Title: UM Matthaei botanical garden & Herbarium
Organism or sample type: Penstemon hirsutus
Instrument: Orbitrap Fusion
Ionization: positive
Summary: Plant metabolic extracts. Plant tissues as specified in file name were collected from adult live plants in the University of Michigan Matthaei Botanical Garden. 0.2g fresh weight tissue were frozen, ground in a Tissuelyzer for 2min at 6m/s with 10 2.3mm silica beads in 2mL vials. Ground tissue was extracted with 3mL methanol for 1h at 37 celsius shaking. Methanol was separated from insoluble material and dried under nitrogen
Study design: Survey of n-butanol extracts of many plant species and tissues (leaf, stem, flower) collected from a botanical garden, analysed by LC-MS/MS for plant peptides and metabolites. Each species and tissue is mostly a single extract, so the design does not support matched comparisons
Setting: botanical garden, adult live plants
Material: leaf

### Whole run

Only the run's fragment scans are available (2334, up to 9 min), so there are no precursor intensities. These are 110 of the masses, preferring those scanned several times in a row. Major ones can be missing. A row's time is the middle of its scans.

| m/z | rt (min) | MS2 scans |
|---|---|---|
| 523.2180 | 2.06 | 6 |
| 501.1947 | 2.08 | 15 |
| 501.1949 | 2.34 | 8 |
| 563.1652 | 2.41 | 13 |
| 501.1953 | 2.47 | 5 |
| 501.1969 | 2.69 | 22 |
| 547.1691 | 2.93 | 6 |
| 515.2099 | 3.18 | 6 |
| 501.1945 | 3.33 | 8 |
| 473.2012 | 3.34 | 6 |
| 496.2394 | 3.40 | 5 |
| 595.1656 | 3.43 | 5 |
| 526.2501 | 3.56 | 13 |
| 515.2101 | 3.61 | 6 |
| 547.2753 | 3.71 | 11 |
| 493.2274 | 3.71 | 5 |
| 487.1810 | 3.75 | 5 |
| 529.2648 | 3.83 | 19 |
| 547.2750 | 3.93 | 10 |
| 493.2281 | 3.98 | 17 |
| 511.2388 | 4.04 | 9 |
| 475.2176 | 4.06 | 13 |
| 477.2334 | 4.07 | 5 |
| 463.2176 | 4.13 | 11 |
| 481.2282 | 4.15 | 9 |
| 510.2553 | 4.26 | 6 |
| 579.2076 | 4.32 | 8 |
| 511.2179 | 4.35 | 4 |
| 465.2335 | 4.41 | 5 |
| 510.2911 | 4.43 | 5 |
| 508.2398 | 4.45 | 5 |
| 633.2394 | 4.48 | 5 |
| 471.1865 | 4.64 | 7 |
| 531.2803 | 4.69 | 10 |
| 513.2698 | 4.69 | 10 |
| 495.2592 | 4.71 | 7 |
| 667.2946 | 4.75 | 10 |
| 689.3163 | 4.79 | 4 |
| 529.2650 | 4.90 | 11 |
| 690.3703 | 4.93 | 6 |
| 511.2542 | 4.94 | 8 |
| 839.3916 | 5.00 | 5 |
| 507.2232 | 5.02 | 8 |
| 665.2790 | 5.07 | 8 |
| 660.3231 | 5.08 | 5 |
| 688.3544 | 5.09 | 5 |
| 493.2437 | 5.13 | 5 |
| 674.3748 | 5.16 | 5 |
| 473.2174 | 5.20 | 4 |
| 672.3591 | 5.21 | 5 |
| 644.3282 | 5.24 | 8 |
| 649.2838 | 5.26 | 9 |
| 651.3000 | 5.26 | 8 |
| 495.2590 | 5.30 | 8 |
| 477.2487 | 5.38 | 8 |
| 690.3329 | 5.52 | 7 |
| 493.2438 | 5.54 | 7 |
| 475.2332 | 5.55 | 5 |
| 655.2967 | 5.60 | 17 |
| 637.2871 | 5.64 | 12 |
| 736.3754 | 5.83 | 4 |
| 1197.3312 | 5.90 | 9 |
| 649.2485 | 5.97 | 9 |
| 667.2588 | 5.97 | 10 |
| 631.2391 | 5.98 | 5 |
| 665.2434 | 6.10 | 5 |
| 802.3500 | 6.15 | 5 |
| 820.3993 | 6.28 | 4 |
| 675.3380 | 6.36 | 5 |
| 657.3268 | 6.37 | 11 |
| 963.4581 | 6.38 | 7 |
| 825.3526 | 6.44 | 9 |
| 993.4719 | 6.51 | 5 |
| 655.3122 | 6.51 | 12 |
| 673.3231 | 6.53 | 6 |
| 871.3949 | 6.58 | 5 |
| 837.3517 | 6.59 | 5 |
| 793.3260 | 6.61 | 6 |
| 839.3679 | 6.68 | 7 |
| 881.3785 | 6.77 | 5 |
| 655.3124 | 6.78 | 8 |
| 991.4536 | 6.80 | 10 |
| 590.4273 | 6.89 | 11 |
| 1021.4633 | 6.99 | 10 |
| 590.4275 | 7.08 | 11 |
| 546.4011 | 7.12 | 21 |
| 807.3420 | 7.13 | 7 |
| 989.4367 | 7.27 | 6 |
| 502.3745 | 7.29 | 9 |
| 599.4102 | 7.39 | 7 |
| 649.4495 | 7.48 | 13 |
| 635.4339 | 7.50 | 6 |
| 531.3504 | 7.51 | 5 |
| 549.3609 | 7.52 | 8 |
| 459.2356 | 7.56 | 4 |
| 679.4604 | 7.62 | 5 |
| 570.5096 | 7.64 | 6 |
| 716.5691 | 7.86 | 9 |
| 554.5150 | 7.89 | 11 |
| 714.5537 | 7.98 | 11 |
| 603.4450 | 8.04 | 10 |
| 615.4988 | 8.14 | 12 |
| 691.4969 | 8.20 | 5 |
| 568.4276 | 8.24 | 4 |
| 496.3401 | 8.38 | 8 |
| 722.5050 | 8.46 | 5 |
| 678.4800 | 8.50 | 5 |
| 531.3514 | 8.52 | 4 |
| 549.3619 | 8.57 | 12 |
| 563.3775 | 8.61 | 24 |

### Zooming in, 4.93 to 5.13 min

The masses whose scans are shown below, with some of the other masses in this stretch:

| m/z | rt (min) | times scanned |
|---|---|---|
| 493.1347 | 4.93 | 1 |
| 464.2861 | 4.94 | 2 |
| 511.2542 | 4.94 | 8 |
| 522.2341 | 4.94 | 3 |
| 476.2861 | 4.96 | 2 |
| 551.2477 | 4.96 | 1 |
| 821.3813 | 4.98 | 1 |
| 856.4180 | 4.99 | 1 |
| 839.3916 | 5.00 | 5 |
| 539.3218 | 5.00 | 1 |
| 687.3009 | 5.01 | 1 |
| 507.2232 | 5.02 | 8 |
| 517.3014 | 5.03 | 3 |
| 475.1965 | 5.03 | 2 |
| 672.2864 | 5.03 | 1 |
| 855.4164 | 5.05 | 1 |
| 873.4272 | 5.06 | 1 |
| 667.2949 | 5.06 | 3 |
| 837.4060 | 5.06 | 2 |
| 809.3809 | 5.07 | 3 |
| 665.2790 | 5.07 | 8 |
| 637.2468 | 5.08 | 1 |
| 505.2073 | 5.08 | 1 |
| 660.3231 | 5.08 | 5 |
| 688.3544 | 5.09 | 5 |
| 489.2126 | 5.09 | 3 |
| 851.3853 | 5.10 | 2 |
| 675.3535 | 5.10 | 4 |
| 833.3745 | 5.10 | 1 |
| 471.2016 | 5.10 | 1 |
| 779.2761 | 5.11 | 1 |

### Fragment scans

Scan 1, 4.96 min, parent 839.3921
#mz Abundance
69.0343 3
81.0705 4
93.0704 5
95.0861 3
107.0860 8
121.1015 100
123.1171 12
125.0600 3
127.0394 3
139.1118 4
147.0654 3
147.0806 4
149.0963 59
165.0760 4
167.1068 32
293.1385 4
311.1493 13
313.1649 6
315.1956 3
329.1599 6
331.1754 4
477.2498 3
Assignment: Low-mass fragments fit 123.1171 C9H15+, 107.0860 C8H11+.

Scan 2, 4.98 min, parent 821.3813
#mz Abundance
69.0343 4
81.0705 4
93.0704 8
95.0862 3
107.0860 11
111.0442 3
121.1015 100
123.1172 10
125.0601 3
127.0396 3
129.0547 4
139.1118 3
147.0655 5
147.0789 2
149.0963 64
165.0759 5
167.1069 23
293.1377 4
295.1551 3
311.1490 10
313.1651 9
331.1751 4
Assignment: Tentative composition C38H61O19+. Confidence 0.84.
Assigned peaks:
  81.0705: C6H9+
  93.0704: C7H9+
  107.0860: C8H11+
  123.1172: C9H15+
  129.0547: C6H9O3+
  311.1490: C16H23O6+
  313.1651: C16H25O6+

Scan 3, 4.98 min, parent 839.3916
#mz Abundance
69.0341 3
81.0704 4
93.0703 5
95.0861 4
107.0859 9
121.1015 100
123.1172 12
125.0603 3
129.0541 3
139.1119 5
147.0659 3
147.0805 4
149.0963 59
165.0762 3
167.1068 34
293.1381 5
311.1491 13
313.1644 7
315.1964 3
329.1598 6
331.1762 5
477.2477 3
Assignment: Low-mass fragments fit 123.1172 C9H15+, 107.0859 C8H11+.

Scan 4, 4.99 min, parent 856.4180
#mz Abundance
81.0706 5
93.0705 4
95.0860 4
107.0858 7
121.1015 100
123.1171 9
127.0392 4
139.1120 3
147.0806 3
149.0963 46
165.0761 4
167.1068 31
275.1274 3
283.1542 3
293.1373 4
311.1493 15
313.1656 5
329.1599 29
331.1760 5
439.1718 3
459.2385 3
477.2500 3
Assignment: Low-mass fragments fit 123.1171 C9H15+, 107.0858 C8H11+.

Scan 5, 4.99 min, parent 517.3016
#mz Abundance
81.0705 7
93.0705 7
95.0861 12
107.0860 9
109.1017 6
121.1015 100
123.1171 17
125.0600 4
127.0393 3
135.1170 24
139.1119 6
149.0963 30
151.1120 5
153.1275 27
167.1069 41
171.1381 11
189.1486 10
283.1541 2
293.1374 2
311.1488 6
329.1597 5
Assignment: C26H45O10+; most likely C26H44O10 as [M+H]+. No structure assigned. Confidence 0.85.
Assigned peaks:
  81.0705: C6H9+
  93.0705: C7H9+
  95.0861: C7H11+
  107.0860: C8H11+
  109.1017: C8H13+
  123.1171: C9H15+
  135.1170: C10H15+
  139.1119: C9H15O+
  151.1120: C10H15O+
  153.1275: C10H17O+
  171.1381: C10H19O2+
  189.1486: C10H21O3+
  311.1488: C16H23O6+
  329.1597: C16H25O7+ loss of C10H20O3

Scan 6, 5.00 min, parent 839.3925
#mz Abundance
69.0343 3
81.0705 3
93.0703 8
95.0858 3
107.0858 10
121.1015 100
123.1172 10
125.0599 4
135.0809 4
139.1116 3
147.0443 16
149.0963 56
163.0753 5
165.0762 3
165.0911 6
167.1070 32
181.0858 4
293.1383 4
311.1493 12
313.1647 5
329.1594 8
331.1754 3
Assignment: Low-mass fragments fit 123.1172 C9H15+, 107.0858 C8H11+, 93.0703 C7H9+.

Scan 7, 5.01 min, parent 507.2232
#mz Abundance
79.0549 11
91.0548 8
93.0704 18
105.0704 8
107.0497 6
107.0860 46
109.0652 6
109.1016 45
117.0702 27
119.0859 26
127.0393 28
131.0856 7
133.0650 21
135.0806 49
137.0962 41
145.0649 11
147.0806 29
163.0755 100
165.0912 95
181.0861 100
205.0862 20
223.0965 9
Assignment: The ion is C26H35O10+. Confidence 0.94. Class: Prenol lipids.
Assigned peaks:
  79.0549: C6H7+
  91.0548: C7H7+
  93.0704: C7H9+
  105.0704: C8H9+
  107.0497: C7H7O+
  107.0860: C8H11+
  109.0652: C7H9O+
  109.1016: C8H13+
  117.0702: C9H9+
  119.0859: C9H11+
  127.0393: C6H7O3+
  131.0856: C10H11+
  133.0650: C9H9O+
  137.0962: C9H13O+
  145.0649: C10H9O+
  181.0861: C10H13O3+
  205.0862: C12H13O3+
  223.0965: C12H15O4+

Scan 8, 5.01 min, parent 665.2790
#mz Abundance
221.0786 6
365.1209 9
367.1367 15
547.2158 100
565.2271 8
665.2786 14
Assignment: C31H46NaO14+; most likely C31H46O14 as [M+Na]+. No structure assigned. Confidence 0.92.
Assigned peaks:
  221.0786: C10H14NaO4+
  365.1209: C16H22NaO8+
  367.1367: C16H24NaO8+
  665.2786: C31H46NaO14+ precursor

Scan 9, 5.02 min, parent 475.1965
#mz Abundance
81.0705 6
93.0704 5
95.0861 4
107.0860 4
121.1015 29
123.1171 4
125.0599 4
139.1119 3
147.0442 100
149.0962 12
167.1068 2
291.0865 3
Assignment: The ion is C25H31O9+. Confidence 1.00.
Assigned peaks:
  81.0705: C6H9+
  93.0704: C7H9+
  95.0861: C7H11+
  123.1171: C9H15+
  125.0599: C7H9O2+
  147.0442: C9H7O2+

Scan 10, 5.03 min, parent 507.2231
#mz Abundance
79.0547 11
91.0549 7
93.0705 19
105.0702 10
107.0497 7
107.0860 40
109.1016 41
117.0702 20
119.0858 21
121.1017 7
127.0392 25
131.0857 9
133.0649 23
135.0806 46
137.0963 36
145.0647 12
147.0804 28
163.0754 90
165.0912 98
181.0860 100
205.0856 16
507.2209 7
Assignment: The ion is C26H35O10+. Confidence 0.94. Class: Prenol lipids.
Assigned peaks:
  79.0547: C6H7+
  91.0549: C7H7+
  93.0705: C7H9+
  105.0702: C8H9+
  107.0497: C7H7O+
  107.0860: C8H11+
  109.1016: C8H13+
  117.0702: C9H9+
  119.0858: C9H11+
  127.0392: C6H7O3+
  131.0857: C10H11+
  133.0649: C9H9O+
  137.0963: C9H13O+
  145.0647: C10H9O+
  181.0860: C10H13O3+
  205.0856: C12H13O3+
  507.2209: C26H35O10+ precursor

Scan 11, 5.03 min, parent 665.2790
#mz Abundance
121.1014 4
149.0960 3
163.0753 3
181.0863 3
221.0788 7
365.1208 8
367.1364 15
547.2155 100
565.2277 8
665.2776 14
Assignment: C31H46NaO14+; most likely C31H46O14 as [M+Na]+. No structure assigned. Confidence 0.92.
Assigned peaks:
  221.0788: C10H14NaO4+
  365.1208: C16H22NaO8+
  367.1364: C16H24NaO8+
  665.2776: C31H46NaO14+ precursor

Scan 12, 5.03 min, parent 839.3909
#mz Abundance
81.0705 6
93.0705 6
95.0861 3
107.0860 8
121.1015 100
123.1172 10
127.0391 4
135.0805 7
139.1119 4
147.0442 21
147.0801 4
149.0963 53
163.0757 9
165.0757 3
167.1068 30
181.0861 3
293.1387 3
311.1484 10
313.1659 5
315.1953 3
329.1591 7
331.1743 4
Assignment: Low-mass fragments fit 123.1172 C9H15+, 107.0860 C8H11+, 93.0705 C7H9+, 81.0705 C6H9+.

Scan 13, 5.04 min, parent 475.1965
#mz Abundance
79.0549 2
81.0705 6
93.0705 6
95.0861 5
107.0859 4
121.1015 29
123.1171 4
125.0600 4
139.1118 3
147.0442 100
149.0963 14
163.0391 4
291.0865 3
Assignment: The ion is C25H31O9+. Confidence 1.00.
Assigned peaks:
  81.0705: C6H9+
  93.0705: C7H9+
  95.0861: C7H11+
  125.0600: C7H9O2+
  147.0442: C9H7O2+

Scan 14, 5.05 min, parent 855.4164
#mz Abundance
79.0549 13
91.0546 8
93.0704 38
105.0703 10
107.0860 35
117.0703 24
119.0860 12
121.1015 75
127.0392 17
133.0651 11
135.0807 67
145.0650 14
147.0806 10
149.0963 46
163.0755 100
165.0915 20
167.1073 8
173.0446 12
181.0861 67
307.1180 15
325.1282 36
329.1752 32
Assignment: Low-mass fragments fit 127.0392 C6H7O3+, 119.0860 C9H11+, 117.0703 C9H9+, 107.0860 C8H11+, 105.0703 C8H9+, 93.0704 C7H9+, 91.0546 C7H7+, 79.0549 C6H7+.

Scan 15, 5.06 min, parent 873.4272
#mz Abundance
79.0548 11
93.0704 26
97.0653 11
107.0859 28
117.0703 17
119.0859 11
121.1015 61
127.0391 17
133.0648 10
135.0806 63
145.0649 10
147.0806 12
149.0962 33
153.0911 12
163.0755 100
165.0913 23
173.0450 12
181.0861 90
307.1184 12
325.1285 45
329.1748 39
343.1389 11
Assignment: Low-mass fragments fit 127.0391 C6H7O3+, 119.0859 C9H11+, 117.0703 C9H9+, 107.0859 C8H11+, 97.0653 C6H9O+, 93.0704 C7H9+, 79.0548 C6H7+.

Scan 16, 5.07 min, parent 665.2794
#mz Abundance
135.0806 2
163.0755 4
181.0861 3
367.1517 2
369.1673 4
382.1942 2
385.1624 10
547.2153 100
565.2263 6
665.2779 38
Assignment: C31H46NaO14+; most likely C31H46O14 as [M+Na]+. No structure assigned. Confidence 0.98. Class: Prenol lipids.
Assigned peaks:
  385.1624: C20H26NaO6+
  665.2779: C31H46NaO14+ precursor

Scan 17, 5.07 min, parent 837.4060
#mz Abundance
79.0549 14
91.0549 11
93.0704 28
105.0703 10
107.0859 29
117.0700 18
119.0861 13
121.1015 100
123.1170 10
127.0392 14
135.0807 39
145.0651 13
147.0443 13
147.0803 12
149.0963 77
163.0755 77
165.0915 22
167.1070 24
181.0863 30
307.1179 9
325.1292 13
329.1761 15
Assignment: Low-mass fragments fit 127.0392 C6H7O3+, 123.1170 C9H15+, 119.0861 C9H11+, 117.0700 C9H9+, 107.0859 C8H11+, 105.0703 C8H9+, 93.0704 C7H9+, 91.0549 C7H7+, 79.0549 C6H7+.

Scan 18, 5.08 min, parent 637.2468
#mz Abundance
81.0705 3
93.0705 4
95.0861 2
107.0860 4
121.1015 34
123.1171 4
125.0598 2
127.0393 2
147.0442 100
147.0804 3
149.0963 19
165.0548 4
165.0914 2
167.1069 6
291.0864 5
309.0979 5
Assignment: Tentative composition C31H41O14+. Confidence 0.57.
Assigned peaks:
  93.0705: C7H9+
  107.0860: C8H11+
  147.0442: C9H7O2+
  165.0548: C9H9O3+
  291.0864: C15H15O6+
  309.0979: C15H17O7+

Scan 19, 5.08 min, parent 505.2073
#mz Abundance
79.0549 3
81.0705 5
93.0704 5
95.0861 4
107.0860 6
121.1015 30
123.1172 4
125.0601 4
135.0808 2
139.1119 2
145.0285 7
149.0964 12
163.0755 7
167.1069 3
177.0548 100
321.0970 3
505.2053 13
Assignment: The ion is C26H33O10+. Confidence 0.99. Class: Saccharolipids.
Assigned peaks:
  81.0705: C6H9+
  93.0704: C7H9+
  95.0861: C7H11+
  107.0860: C8H11+
  123.1172: C9H15+
  125.0601: C7H9O2+
  145.0285: C9H5O2+
  177.0548: C10H9O3+
  505.2053: C26H33O10+ precursor

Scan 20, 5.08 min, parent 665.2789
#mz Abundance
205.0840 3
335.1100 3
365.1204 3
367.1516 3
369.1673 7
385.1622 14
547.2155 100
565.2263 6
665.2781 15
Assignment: C31H46NaO14+; most likely C31H46O14 as [M+Na]+. No structure assigned. Confidence 0.99. Class: Prenol lipids.
Assigned peaks:
  369.1673: C20H26NaO5+
  385.1622: C20H26NaO6+
  665.2781: C31H46NaO14+ precursor

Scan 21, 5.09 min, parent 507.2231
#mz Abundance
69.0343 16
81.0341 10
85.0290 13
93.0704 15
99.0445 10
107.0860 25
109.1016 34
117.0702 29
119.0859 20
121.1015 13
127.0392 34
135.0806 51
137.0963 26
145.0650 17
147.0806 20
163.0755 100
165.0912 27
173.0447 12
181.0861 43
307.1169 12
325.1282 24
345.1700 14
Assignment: The ion is C26H35O10+. Confidence 0.94. Class: Prenol lipids.
Assigned peaks:
  69.0343: C4H5O+
  81.0341: C5H5O+
  85.0290: C4H5O2+
  93.0704: C7H9+
  99.0445: C5H7O2+
  107.0860: C8H11+
  109.1016: C8H13+
  117.0702: C9H9+
  119.0859: C9H11+
  127.0392: C6H7O3+
  137.0963: C9H13O+
  145.0650: C10H9O+
  173.0447: C7H9O5+
  181.0861: C10H13O3+
  307.1169: C16H19O6+
  325.1282: C16H21O7+ loss of C10H14O3
  345.1700: C20H25O5+ loss of C6H10O5

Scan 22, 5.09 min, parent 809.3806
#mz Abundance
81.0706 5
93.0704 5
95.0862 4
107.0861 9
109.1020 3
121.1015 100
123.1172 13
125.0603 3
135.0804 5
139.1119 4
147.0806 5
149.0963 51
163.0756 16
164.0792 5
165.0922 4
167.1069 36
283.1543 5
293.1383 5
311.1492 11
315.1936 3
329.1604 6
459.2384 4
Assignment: Low-mass fragments fit 123.1172 C9H15+, 107.0861 C8H11+, 81.0706 C6H9+.

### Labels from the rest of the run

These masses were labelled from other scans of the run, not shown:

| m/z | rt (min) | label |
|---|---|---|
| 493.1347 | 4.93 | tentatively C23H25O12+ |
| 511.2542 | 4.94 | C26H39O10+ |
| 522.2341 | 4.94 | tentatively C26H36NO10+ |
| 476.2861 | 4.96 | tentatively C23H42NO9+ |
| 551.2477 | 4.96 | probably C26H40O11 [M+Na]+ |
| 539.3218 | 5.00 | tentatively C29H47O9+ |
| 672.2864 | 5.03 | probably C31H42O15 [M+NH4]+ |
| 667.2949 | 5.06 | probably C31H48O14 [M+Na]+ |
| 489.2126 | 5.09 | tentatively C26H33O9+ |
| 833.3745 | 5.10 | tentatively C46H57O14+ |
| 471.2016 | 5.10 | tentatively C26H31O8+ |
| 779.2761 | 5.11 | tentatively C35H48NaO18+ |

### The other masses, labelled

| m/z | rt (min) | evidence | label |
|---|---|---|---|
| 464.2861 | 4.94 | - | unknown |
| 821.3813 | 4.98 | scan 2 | tentatively C38H61O19+ |
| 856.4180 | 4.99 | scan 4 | unknown |
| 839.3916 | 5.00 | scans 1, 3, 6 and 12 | unknown |
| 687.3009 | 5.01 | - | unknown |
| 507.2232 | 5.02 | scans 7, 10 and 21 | C26H35O10+ |
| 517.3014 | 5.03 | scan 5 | probably C26H44O10 [M+H]+ |
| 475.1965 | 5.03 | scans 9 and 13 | C25H31O9+ |
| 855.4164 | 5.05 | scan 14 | unknown |
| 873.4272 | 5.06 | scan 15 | unknown |
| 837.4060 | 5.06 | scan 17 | unknown |
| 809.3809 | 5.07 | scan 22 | unknown |
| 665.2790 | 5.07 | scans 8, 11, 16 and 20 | probably C31H46O14 [M+Na]+ |
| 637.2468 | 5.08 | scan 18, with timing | probably [M+H-H2O]+ of the molecule that gives 672.2864 (C31H42O15) |
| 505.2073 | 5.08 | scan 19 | C26H33O10+ |
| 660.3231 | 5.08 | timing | probably [M+NH4]+ of the molecule that gives 665.2790 (C31H46O14) |
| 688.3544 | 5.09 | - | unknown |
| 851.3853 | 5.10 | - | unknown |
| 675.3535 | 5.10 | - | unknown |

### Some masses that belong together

- At 5.03 min, 2 masses probably come from one molecule, C31H42O15: 672.2864 [M+NH4]+ and 637.2468 [M+H-H2O]+.
- At 5.07 min, 2 masses probably come from one molecule, C31H46O14: 665.2790 [M+Na]+ and 660.3231 [M+NH4]+.